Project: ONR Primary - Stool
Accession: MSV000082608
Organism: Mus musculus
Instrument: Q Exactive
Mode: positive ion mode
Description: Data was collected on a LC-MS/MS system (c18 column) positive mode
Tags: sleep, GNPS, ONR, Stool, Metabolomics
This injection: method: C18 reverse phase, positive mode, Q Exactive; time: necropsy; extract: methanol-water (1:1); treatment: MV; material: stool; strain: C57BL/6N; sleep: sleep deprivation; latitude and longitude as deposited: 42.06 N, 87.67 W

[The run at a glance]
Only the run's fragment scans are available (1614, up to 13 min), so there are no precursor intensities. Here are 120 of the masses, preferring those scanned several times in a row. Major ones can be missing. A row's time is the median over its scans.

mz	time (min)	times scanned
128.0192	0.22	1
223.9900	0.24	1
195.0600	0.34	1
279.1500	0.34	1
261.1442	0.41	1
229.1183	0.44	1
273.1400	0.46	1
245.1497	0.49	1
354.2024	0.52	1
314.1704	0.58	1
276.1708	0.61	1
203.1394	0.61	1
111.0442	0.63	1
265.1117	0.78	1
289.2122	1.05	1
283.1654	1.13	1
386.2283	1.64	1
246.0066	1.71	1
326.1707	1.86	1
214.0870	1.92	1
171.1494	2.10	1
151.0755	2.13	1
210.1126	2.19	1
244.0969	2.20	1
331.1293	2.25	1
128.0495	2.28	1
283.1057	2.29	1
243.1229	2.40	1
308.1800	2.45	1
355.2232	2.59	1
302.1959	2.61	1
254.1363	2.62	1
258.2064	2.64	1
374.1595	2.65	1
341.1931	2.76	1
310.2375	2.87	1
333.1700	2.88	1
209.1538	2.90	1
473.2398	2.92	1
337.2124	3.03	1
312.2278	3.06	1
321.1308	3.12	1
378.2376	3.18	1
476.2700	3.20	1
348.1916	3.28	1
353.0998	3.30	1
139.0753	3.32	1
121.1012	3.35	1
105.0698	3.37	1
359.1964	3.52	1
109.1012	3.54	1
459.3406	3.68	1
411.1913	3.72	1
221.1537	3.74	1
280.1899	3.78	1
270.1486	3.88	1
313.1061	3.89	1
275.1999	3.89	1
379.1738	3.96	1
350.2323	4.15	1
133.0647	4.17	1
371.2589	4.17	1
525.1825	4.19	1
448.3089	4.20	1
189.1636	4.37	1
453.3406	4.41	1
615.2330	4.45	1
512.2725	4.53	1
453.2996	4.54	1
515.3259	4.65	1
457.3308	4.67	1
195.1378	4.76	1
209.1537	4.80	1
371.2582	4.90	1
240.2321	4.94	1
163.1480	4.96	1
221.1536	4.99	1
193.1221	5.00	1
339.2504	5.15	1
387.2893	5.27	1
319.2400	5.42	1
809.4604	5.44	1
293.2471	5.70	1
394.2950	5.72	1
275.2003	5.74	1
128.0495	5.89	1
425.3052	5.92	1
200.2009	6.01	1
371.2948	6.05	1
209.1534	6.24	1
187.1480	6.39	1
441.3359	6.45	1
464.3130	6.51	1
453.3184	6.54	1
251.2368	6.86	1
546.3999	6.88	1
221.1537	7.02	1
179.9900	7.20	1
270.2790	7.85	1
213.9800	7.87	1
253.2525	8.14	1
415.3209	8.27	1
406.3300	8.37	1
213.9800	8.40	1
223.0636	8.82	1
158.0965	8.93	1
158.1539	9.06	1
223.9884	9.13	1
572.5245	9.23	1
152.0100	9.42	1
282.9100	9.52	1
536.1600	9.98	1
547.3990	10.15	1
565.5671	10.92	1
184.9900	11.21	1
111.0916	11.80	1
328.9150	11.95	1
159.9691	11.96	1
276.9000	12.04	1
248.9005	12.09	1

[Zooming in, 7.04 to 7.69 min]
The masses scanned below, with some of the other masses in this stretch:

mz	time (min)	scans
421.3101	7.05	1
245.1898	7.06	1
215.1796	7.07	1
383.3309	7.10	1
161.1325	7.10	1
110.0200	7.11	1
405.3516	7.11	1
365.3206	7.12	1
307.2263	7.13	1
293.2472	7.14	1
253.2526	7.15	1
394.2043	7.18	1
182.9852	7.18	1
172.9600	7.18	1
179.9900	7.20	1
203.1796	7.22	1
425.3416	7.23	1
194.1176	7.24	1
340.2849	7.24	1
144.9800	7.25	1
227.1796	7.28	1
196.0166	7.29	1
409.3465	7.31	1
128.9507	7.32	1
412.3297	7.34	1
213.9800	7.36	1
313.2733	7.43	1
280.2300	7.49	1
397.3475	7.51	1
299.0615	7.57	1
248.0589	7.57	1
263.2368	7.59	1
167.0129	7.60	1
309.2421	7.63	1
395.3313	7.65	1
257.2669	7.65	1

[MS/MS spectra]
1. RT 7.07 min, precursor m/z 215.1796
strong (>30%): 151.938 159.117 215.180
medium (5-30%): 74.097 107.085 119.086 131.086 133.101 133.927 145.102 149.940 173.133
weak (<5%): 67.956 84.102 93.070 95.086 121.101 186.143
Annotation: Neutral losses: C3H6 to 173.133, C4H8 to 159.117. Composition C16H23+; not identified further.

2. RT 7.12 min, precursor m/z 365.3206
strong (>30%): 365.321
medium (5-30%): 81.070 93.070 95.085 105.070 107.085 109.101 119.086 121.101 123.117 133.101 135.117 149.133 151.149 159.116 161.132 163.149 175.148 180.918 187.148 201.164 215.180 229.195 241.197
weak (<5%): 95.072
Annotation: Tentative composition C27H41+.

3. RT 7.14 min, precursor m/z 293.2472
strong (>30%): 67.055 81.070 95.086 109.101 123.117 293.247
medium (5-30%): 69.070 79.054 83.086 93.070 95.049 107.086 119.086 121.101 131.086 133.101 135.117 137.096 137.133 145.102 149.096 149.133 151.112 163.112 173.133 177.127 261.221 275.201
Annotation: Tentatively the lipid FA 18:3 methyl ester (C19H32O2, [M+H]+).

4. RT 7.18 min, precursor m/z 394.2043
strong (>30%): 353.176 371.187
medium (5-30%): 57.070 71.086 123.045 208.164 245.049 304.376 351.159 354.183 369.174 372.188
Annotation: Fragments with one fitting formula: 123.045 C7H7O2+, 57.070 C4H9+. Formula: undetermined. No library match.

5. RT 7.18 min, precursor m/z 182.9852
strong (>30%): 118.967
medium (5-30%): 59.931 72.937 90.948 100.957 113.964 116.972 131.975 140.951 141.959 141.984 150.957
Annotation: Likely inorganic or metal-containing ion.

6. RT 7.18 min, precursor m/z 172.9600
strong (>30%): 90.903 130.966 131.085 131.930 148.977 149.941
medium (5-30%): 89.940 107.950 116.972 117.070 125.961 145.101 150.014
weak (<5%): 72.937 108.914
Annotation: Likely inorganic or metal-containing ion.

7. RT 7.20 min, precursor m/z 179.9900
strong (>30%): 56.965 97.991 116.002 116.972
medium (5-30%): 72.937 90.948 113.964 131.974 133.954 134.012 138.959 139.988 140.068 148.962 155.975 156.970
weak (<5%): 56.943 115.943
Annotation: Likely inorganic or metal-containing ion.

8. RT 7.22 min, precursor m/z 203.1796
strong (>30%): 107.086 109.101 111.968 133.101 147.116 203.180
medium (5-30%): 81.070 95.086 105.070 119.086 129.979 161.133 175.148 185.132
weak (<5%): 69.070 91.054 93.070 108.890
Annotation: Neutral losses: C2H4 to 175.148, C3H6 to 161.133, C4H8 to 147.116. Composition C15H23+; not identified further.

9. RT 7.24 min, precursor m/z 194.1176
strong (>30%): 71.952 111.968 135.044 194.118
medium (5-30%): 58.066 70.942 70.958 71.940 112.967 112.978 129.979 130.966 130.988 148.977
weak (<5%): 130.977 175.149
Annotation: Neutral losses: C3H9N to 135.044. [M]+ of C11H16NO2; best candidate, uncertain: (4-carboxyphenyl)methyl-trimethylazanium, C[N+](C)(C)Cc1ccc(C(=O)O)cc1.

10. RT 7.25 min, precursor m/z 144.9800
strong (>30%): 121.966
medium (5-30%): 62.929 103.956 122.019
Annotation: Likely inorganic or metal-containing ion.

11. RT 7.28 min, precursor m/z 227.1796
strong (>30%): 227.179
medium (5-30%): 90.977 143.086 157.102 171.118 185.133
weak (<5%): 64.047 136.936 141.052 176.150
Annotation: Neutral losses: C3H6 to 185.133, C4H8 to 171.118. Composition C17H23+; not identified further. A better scan would help confirm this.
Candidates for C17H24O [M+H-H2O]+, with the chance of each: Cc1ccc2c(c1)CCC(C)(O)CCC1(C)CC21 (8%); 1,1,4a,6-tetramethyl-3,4,9,9a-tetrahydro-2H-fluoren-9-ol, Cc1ccc2c(c1)C1(C)CCCC(C)(C)C1C2O (5%); CC1(C)CCC(C)(C)c2cc3c(cc21)CCC3O (4%); other (83%)

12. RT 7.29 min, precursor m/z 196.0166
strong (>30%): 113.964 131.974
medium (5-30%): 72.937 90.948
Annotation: Likely inorganic or metal-containing ion.

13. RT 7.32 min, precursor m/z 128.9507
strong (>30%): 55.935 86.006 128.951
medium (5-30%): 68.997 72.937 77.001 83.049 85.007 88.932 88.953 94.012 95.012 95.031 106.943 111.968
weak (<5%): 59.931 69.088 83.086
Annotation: Likely inorganic or metal-containing ion. A better scan would help confirm this.

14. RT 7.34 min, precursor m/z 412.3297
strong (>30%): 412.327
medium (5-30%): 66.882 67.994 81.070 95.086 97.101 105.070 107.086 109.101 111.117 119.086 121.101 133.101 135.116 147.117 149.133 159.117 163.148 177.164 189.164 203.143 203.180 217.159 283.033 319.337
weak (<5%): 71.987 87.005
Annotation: Likely formula C28H42O2 ([M+H]+, ion C28H43O2+). The selected precursor is its M+1 isotope peak.

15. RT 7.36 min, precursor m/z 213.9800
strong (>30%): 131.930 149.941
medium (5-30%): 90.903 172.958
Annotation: Likely inorganic or metal-containing ion.

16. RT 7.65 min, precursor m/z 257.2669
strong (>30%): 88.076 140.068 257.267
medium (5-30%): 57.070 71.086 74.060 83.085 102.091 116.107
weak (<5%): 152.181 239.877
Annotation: [M+H]+ of C16H33NO; probably Palmitamide, CCCCCCCCCCCCCCCC(N)=O or a near isomer. Class: Fatty Acyls. The selected precursor is its M+1 isotope peak.

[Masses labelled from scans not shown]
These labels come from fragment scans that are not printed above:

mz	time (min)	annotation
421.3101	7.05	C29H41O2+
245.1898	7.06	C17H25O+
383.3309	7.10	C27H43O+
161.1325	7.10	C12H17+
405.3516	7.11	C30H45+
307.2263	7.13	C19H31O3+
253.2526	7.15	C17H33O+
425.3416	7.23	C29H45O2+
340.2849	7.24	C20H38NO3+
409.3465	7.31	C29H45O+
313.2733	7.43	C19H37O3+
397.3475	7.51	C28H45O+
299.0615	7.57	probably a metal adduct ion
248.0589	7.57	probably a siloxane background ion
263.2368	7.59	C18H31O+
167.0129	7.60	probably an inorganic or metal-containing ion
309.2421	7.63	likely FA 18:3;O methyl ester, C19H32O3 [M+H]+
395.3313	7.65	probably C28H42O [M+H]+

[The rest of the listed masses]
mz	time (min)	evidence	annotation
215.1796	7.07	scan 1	C16H23+
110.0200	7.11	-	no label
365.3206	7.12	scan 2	tentatively C27H41+
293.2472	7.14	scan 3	tentatively FA 18:3 methyl ester, C19H32O2 [M+H]+
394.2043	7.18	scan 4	no label
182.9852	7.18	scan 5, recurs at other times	probably an inorganic or metal-containing ion (perhaps background, or a peak's tail)
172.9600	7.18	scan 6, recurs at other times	probably an inorganic or metal-containing ion (perhaps background, or a peak's tail)
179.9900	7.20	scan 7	probably an inorganic or metal-containing ion
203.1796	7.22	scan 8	C15H23+
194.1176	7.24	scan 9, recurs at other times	tentatively (4-carboxyphenyl)methyl-trimethylazanium, C11H16NO2 [M]+, usually a lab contaminant (perhaps background, or a peak's tail)
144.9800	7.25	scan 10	probably an inorganic or metal-containing ion
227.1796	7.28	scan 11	probably C17H23+
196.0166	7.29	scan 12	probably an inorganic or metal-containing ion
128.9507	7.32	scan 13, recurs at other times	probably an inorganic or metal-containing ion (perhaps background, or a peak's tail)
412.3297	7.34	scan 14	perhaps an isotope peak of C28H43O2+
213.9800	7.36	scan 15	probably an inorganic or metal-containing ion
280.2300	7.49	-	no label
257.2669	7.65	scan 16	perhaps an isotope peak of C16H34NO+